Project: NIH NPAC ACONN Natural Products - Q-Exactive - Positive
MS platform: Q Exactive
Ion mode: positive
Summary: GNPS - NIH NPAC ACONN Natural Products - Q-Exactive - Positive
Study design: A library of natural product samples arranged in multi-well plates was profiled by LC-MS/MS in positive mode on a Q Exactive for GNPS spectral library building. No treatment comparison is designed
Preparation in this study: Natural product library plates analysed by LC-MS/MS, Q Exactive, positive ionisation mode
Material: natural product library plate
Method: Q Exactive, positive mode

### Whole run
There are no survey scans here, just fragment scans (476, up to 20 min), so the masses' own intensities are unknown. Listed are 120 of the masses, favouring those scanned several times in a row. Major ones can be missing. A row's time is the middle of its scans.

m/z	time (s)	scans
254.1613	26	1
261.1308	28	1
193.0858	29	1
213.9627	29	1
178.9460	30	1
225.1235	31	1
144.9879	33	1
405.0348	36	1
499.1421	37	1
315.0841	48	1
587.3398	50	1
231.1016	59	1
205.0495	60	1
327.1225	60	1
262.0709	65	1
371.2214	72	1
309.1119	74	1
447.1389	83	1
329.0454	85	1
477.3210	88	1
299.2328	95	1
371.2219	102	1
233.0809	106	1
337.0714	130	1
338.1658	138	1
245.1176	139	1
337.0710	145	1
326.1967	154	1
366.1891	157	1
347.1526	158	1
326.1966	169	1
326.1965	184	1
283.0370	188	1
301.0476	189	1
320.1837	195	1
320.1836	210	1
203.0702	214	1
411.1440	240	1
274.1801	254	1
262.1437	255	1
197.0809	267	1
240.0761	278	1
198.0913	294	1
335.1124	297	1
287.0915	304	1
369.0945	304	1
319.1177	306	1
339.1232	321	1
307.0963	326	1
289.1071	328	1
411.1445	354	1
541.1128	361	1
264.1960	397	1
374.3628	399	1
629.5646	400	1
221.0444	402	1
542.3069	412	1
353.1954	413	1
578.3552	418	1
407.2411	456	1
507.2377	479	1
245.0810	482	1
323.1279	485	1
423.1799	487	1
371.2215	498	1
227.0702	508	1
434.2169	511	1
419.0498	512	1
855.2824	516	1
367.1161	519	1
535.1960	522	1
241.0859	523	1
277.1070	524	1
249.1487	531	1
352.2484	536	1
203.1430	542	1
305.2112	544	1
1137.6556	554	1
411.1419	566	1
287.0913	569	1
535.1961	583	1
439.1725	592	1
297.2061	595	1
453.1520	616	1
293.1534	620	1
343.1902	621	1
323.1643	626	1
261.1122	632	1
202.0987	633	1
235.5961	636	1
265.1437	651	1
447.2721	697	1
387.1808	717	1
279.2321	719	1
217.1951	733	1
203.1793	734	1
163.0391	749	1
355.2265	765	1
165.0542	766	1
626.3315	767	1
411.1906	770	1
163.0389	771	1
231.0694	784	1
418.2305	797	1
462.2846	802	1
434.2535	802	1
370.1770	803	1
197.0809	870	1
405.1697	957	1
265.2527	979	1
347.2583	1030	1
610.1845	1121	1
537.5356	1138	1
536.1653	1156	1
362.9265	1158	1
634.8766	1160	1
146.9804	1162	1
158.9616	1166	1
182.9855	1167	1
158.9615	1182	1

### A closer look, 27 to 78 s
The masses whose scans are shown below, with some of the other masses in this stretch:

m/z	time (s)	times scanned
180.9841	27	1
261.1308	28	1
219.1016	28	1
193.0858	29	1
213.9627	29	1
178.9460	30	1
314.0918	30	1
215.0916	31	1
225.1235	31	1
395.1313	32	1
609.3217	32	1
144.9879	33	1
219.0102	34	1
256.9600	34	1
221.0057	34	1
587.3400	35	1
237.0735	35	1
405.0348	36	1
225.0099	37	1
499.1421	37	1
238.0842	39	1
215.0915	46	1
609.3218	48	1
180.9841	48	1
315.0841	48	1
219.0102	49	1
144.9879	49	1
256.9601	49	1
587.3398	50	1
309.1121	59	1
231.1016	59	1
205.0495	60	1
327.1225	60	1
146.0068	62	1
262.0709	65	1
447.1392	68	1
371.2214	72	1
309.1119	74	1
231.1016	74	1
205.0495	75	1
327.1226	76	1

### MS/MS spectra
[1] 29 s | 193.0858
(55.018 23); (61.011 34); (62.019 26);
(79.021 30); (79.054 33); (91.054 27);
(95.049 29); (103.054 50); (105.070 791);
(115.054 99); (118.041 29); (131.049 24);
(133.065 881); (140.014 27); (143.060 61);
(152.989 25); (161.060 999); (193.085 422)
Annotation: Composition C11H13O3+; not identified further. Likely class: Phenols.
Assigned peaks:
103.054: C8H7+ loss of C3H6O3
105.070: C8H9+ loss of C3H4O3
115.054: C9H7+ loss of C2H6O3
133.065: C9H9O+ loss of C2H4O2
161.060: C10H9O2+ loss of CH4O
193.085: C11H13O3+ precursor

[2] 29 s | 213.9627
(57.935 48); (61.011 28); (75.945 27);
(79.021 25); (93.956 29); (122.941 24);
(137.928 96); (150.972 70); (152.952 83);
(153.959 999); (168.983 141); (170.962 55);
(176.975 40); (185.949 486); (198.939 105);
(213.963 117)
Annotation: Likely inorganic or metal-containing ion.

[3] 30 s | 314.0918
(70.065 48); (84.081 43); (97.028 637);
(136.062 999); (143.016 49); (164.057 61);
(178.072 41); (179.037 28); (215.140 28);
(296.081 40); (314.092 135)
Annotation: Level 3: C11H15N5O4S | [M+H]+ | 5'-Deoxy-5'-(methylsulfinyl)adenosine or isomer | CS(=O)CC1OC(n2cnc3c(N)ncnc32)C(O)C1O.
Assigned peaks:
70.065: C4H8N+
97.028: C5H5O2+
136.062: C5H6N5+
143.016: C6H7O2S+
164.057: C6H6N5O+
178.072: C7H8N5O+
314.092: C11H16N5O4S+ precursor

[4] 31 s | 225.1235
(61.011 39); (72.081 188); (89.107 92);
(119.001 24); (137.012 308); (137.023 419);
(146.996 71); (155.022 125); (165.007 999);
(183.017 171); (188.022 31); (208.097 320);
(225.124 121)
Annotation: Tentative composition C11H17N2O3+.

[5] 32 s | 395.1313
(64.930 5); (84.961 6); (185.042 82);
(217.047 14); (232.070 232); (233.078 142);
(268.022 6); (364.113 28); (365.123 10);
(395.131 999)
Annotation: C17H24O9, seen as [M+Na]+. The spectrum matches Syringin, COc1cc(C=CCO)cc(OC)c1OC1OC(CO)C(O)C(O)C1O (MSI level 2). Isomers are not excluded.
Assigned peaks:
185.042: C6H10NaO5+
217.047: C10H10NaO4+
232.070: C11H13NaO4+•
233.078: C11H14NaO4+
364.113: C16H21NaO8+•
395.131: C17H24NaO9+ precursor

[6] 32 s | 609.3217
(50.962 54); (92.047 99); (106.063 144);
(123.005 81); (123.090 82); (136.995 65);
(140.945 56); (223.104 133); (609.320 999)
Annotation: C26H46N6O9, seen as [M+Na]+; assigned to desmethylenylnocardamine, O=C1CCC(=O)N(O)CCCCCNC(=O)CCC(=O)N(O)CCCCNC(=O)CCC(=O)N(O)CCCCCN1.
Ranked candidates for C26H46N6O9 [M+Na]+:
desmethylenylnocardamine, O=C1CCC(=O)N(O)CCCCCNC(=O)CCC(=O)N(O)CCCCNC(=O)CCC(=O)N(O)CCCCCN1 0.97
other 0.03
Assigned peaks:
92.047: C4H7NNa+
106.063: C5H9NNa+
123.005: C4H4NaO3+
123.090: C5H12N2Na+
136.995: C3H2N2NaO3+
223.104: C6H15N4O5+
609.320: C26H46N6NaO9+ precursor

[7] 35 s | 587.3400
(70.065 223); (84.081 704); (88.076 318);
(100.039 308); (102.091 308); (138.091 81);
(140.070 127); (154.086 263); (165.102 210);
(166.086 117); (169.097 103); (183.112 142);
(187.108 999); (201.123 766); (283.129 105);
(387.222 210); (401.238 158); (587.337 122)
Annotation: Appears at about the same time as scan 6, and together they fit one molecule, C26H46N6O9, as [M+Na]+ there and [M+H]+ here. Putatively desmethylenylnocardamine (C26H46N6O9, [M+H]+): O=C1CCC(=O)N(O)CCCCCNC(=O)CCC(=O)N(O)CCCCNC(=O)CCC(=O)N(O)CCCCCN1.
Assigned peaks:
70.065: C4H8N+
84.081: C5H10N+
88.076: C4H10NO+
100.039: C4H6NO2+
102.091: C5H12NO+
138.091: C8H12NO+
140.070: C7H10NO2+
154.086: C8H12NO2+
165.102: C9H13N2O+
166.086: C9H12NO2+
169.097: C8H13N2O2+
183.112: C9H15N2O2+
187.108: C8H15N2O3+
201.123: C9H17N2O3+
283.129: C13H19N2O5+
387.222: C17H31N4O6+
401.238: C18H33N4O6+
587.337: C26H47N6O9+ precursor

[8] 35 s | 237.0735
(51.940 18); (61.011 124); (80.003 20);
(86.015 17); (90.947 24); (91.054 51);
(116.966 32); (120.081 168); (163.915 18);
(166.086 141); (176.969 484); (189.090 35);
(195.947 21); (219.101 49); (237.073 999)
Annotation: Fragments with one fitting formula: 91.054 C7H7+.

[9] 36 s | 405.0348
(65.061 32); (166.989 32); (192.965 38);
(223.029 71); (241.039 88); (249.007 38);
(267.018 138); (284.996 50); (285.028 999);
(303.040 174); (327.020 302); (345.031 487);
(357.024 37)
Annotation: Formula candidates: C12H13N4O10S+, score 0.41.

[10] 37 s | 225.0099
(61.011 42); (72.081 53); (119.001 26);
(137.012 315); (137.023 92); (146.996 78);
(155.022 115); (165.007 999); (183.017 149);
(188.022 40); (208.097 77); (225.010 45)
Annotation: Tentative composition C7H10KN2O2S+.
Assigned peaks:
61.011: C2H5S+
72.081: C4H10N+
137.012: C4H6KN2O+ loss of C3H4OS
146.996: C5H4KN2O+ loss of C2H6OS
155.022: C4H8KN2O2+ loss of C3H2S
165.007: C5H6KN2O2+ loss of C2H4S
225.010: C7H10KN2O2S+ precursor

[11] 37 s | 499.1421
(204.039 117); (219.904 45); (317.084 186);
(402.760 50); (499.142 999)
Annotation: Ion C20H28NaO13+, likely [M+Na]+ of C20H28O13; structure open.
Ranked candidates for C20H28O13 [M+Na]+:
Primeverin, COC(=O)c1ccc(OC)cc1OC1OC(COC2OCC(O)C(O)C2O)C(O)C(O)C1O 0.07
Primulaverin, COC(=O)c1cc(OC)ccc1OC1OC(COC2OCC(O)C(O)C2O)C(O)C(O)C1O 0.06
COc1cc(OC2OC(COC3OCC(O)(CO)C3O)C(O)C(O)C2O)cc(O)c1C(C)=O 0.05
other 0.82
Assigned peaks:
204.039: C9H9NaO4+•
317.084: C11H18NaO9+
499.142: C20H28NaO13+ precursor

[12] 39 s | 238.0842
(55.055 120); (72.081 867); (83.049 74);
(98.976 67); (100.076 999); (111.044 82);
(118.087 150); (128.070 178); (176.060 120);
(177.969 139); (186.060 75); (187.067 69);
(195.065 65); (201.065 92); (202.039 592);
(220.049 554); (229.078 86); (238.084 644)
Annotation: Fragments with one fitting formula: 128.070 C6H10NO2+, 118.087 C5H12NO2+, 111.044 C6H7O2+, 100.076 C5H10NO+, 83.049 C5H7O+, 72.081 C4H10N+, 55.055 C4H7+. Formula candidates: C8H17NO5P+, score 0.28.

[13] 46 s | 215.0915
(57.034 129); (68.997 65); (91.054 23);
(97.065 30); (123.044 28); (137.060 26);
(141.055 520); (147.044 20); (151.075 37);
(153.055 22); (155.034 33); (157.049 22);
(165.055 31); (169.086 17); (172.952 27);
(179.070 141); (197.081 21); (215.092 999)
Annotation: [M+H]+, C10H14O5, CCC(O)c1oc(=O)cc(OC)c1CO, annularin C [level 2].
Assigned peaks:
57.034: C3H5O+
68.997: C3HO2+
91.054: C7H7+
97.065: C6H9O+
123.044: C7H7O2+ loss of C3H8O3
137.060: C8H9O2+ loss of C2H6O3
141.055: C7H9O3+ loss of C3H6O2
147.044: C9H7O2+
151.075: C9H11O2+ loss of CH2O2 + H2O
153.055: C8H9O3+ loss of C2H6O2
155.034: C7H7O4+ (*c1oc(=O)cc(OC)c1CO)
157.049: C7H9O4+ (*c1oc(=O)cc(OC)c1CO)
165.055: C9H9O3+
169.086: C9H13O3+ loss of CH2O2
179.070: C10H11O3+ loss of 2 H2O
197.081: C10H13O4+ loss of H2O
215.092: C10H15O5+ precursor

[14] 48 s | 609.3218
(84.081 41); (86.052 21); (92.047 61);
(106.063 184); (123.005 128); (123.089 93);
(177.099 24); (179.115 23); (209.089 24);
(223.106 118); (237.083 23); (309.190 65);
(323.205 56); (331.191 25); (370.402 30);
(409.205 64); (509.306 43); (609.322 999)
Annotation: [M+Na]+ of C26H46N6O9. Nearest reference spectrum desmethylenylnocardamine, O=C1CCC(=O)N(O)CCCCCNC(=O)CCC(=O)N(O)CCCCNC(=O)CCC(=O)N(O)CCCCCN1; the fit is partial, so an isomer is as likely.
Assigned peaks:
84.081: C5H10N+
92.047: C4H7NNa+
106.063: C5H9NNa+
123.005: C4H4NaO3+
123.089: C5H12N2Na+
179.115: C8H16N2NaO+
209.089: C5H13N4O5+
223.106: C9H16N2NaO3+
323.205: C14H28N4NaO3+
509.306: C22H42N6NaO6+
609.322: C26H46N6NaO9+ precursor

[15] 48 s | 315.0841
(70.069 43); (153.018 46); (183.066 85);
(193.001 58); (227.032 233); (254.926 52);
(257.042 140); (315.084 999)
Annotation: Tentative composition C15H16NaO6+.
Assigned peaks:
153.018: C7H5O4+
183.066: C9H11O4+
227.032: C11H8NaO4+ loss of C4H8O2
257.042: C12H10NaO5+ loss of C3H6O
315.084: C15H16NaO6+ precursor

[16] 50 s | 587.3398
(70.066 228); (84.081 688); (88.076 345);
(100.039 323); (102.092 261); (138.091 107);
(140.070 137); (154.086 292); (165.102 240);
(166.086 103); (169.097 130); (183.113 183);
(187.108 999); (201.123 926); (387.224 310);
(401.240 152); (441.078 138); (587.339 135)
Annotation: Elutes with scan 14, and the two masses fit one molecule, C26H46N6O9, as [M+Na]+ there and [M+H]+ here. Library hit: desmethylenylnocardamine; C26H46N6O9; [M+H]+; O=C1CCC(=O)N(O)CCCCCNC(=O)CCC(=O)N(O)CCCCNC(=O)CCC(=O)N(O)CCCCCN1.
Assigned peaks:
70.066: C4H8N+
84.081: C5H10N+
88.076: C4H10NO+
100.039: C4H6NO2+
102.092: C5H12NO+
138.091: C8H12NO+
140.070: C7H10NO2+
154.086: C8H12NO2+
165.102: C9H13N2O+
166.086: C9H12NO2+
169.097: C8H13N2O2+
183.113: C9H15N2O2+
187.108: C8H15N2O3+
201.123: C9H17N2O3+
387.224: C17H31N4O6+
401.240: C18H33N4O6+
587.339: C26H47N6O9+ precursor

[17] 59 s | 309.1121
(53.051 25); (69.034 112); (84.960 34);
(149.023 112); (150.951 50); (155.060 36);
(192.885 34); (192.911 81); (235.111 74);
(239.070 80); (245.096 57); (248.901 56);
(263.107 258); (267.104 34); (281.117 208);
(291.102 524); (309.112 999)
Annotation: Composition C19H17O4+; not identified further.
Assigned peaks:
69.034: C4H5O+
149.023: C8H5O3+
235.111: C17H15O+ loss of C2H2O3
239.070: C15H11O3+ loss of C4H6O
245.096: C18H13O+ loss of CH2O2 + H2O
263.107: C18H15O2+ loss of CH2O2
281.117: C18H17O3+ loss of CO
291.102: C19H15O3+ loss of H2O
309.112: C19H17O4+ precursor

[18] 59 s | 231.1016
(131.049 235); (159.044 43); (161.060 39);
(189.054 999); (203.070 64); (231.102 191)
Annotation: Composition C14H15O3+; not identified further.
Assigned peaks:
131.049: C9H7O+
159.044: C10H7O2+ loss of C4H8O
189.054: C11H9O3+ loss of C3H6
203.070: C12H11O3+ loss of C2H4
231.102: C14H15O3+ precursor

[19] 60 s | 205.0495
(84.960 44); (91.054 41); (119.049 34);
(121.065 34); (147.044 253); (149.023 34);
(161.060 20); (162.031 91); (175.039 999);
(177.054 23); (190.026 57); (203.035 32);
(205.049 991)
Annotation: Level 3: related to the [M+H]+ ion of 1H-2-benzopyran-1-one, 6,8-dihydroxy-3-methyl-, Cc1cc2cc(O)cc(O)c2c(=O)o1, with +C (+12.0000 Da). Formula C11H8O4, [M+H]+. Treat the relationship as a lead only.
Assigned peaks:
119.049: C8H7O+ loss of C3H2O3
121.065: C8H9O+ loss of C3O3
147.044: C9H7O2+ loss of C2H2O2
149.023: C8H5O3+ loss of C3H4O
175.039: C10H7O3+ loss of CH2O
177.054: C10H9O3+ loss of CO
205.049: C11H9O4+ precursor

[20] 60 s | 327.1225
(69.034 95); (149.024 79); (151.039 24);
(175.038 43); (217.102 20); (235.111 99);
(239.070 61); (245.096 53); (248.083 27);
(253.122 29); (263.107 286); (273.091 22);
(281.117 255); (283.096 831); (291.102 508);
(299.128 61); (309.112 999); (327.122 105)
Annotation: Composition C19H19O5+; not identified further. Likely class: Tetralins.
Ranked candidates:
CC1CC(=O)C2=C(C1)CC(O)C1(O)C2C(=O)c2cccc(O)c2C1O as [M+H-H2O]+ 0.27
Cangumycin B, CC1CC(=O)C2=C(C=CC3(O)C2C(=O)c2cccc(O)c2C3O)C1 as [M+H]+ 0.08
Cangumycin C, CC1CC(=O)C2=C(CCC34OC23C(=O)c2cccc(O)c2C4O)C1 as [M+H]+ 0.07
other 0.58
Assigned peaks:
69.034: C4H5O+
149.024: C8H5O3+
175.038: C10H7O3+
235.111: C17H15O+ loss of C2H4O4
239.070: C15H11O3+ loss of C4H8O2
245.096: C18H13O+
263.107: C18H15O2+ loss of CH2O2 + H2O
281.117: C18H17O3+ loss of CH2O2
283.096: C17H15O4+ loss of C2H4O
291.102: C19H15O3+ loss of 2 H2O
299.128: C18H19O4+ loss of CO
309.112: C19H17O4+ loss of H2O
327.122: C19H19O5+ precursor

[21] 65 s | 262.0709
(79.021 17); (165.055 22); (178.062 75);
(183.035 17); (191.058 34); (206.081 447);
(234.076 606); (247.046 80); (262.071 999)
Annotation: Composition C13H12NO5+; not identified further.
Assigned peaks:
178.062: C10H10O3+•
206.081: C11H12NO3+ loss of C2O2
234.076: C12H12NO4+ loss of CO
262.071: C13H12NO5+ precursor

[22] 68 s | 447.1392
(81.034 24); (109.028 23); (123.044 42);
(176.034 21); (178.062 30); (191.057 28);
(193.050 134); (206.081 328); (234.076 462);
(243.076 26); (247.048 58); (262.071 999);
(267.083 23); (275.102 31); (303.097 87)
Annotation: Neutral formula C21H22N2O9 ([M+H]+); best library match Trichodermamide C, SMILES COc1ccc2cc(N(C)C(=O)C3=NOC4C(O)C=CC(O)C4(O)C3)c(=O)oc2c1OC.
Assigned peaks:
81.034: C5H5O+
109.028: C6H5O2+
123.044: C7H7O2+
176.034: C9H6NO3+
193.050: C10H9O4+
206.081: C11H12NO3+
234.076: C12H12NO4+ (*N(C)c1cc2ccc(OC)c(OC)c2oc1=O)
243.076: C13H11N2O3+
262.071: C13H12NO5+ (*C(=O)N(C)c1cc2ccc(OC)c(OC)c2oc1=O)
267.083: C8H15N2O8+
275.102: C14H15N2O4+
303.097: C15H15N2O5+

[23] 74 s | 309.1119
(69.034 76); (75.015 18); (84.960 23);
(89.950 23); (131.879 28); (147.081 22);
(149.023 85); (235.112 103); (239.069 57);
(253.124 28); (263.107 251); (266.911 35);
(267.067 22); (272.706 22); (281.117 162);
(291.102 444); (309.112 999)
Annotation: Composition C19H17O4+; not identified further.
Assigned peaks:
69.034: C4H5O+
147.081: C10H11O+
149.023: C8H5O3+
235.112: C17H15O+ loss of C2H2O3
239.069: C15H11O3+ loss of C4H6O
263.107: C18H15O2+ loss of CH2O2
281.117: C18H17O3+ loss of CO
291.102: C19H15O3+ loss of H2O
309.112: C19H17O4+ precursor

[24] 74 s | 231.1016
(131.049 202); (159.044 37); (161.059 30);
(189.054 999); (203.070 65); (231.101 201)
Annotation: Composition C14H15O3+; not identified further.
Assigned peaks:
131.049: C9H7O+
189.054: C11H9O3+ loss of C3H6
203.070: C12H11O3+ loss of C2H4
231.101: C14H15O3+ precursor

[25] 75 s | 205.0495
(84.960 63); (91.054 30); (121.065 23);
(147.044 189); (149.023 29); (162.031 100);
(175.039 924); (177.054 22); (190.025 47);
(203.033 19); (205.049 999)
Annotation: Composition C11H9O4+; not identified further.
Assigned peaks:
147.044: C9H7O2+ loss of C2H2O2
162.031: C9H6O3+•
175.039: C10H7O3+ loss of CH2O
205.049: C11H9O4+ precursor

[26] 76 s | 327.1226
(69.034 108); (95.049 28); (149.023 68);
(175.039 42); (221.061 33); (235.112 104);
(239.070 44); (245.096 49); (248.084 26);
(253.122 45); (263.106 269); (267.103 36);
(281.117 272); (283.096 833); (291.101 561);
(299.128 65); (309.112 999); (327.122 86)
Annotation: Composition C19H19O5+; not identified further.
Ranked candidates:
CC1CC(=O)C2=C(C1)CC(O)C1(O)C2C(=O)c2cccc(O)c2C1O as [M+H-H2O]+ 0.27
Cangumycin B, CC1CC(=O)C2=C(C=CC3(O)C2C(=O)c2cccc(O)c2C3O)C1 as [M+H]+ 0.08
Cangumycin C, CC1CC(=O)C2=C(CCC34OC23C(=O)c2cccc(O)c2C4O)C1 as [M+H]+ 0.07
other 0.58
Assigned peaks:
69.034: C4H5O+
149.023: C8H5O3+
175.039: C10H7O3+
235.112: C17H15O+ loss of C2H4O4
239.070: C15H11O3+ loss of C4H8O2
245.096: C18H13O+
253.122: C17H17O2+ loss of C2H2O3
263.106: C18H15O2+ loss of CH2O2 + H2O
281.117: C18H17O3+ loss of CH2O2
283.096: C17H15O4+ loss of C2H4O
291.101: C19H15O3+ loss of 2 H2O
299.128: C18H19O4+ loss of CO
309.112: C19H17O4+ loss of H2O
327.122: C19H19O5+ precursor

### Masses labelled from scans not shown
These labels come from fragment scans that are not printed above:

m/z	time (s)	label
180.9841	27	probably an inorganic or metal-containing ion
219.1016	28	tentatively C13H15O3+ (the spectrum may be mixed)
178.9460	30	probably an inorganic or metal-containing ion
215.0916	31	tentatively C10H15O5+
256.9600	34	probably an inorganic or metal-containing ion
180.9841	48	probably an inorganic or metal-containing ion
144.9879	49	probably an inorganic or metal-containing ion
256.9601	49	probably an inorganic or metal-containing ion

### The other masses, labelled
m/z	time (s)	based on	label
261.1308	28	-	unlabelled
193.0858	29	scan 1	C11H13O3+
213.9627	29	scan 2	probably an inorganic or metal-containing ion
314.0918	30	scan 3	tentatively 5'-Deoxy-5'-(methylsulfinyl)adenosine or an isomer, C11H15N5O4S [M+H]+
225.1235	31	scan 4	tentatively C11H17N2O3+
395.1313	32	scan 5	putatively Syringin or an isomer, C17H24O9 [M+Na]+
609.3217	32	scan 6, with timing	probably [M+Na]+ of the molecule that gives 587.3400 (putatively desmethylenylnocardamine)
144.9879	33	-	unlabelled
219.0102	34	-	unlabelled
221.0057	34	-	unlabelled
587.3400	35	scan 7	putatively desmethylenylnocardamine, C26H46N6O9 [M+H]+
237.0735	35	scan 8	unlabelled
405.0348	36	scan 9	unlabelled
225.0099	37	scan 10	tentatively C7H10KN2O2S+
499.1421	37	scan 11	probably C20H28O13 [M+Na]+
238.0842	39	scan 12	unlabelled
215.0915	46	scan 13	putatively annularin C, C10H14O5 [M+H]+
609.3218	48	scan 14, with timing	probably [M+Na]+ of the molecule that gives 587.3398 (putatively desmethylenylnocardamine)
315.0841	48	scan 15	tentatively C15H16NaO6+
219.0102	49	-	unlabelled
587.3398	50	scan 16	putatively desmethylenylnocardamine, C26H46N6O9 [M+H]+
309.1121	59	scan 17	C19H17O4+
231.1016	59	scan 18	C14H15O3+
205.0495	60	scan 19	probably C11H8O4 [M+H]+
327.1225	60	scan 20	C19H19O5+
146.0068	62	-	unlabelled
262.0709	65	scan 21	C13H12NO5+
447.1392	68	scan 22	putatively Trichodermamide C, C21H22N2O9 [M+H]+
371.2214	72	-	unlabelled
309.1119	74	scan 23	C19H17O4+
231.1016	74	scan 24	C14H15O3+
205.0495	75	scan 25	C11H9O4+
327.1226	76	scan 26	C19H19O5+

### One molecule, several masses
- At 35 s, 2 masses probably come from one molecule, putatively desmethylenylnocardamine (C26H46N6O9): 587.3400 [M+H]+ and 609.3217 [M+Na]+.
- At 50 s, 2 masses probably come from one molecule, putatively desmethylenylnocardamine (C26H46N6O9): 587.3398 [M+H]+ and 609.3218 [M+Na]+.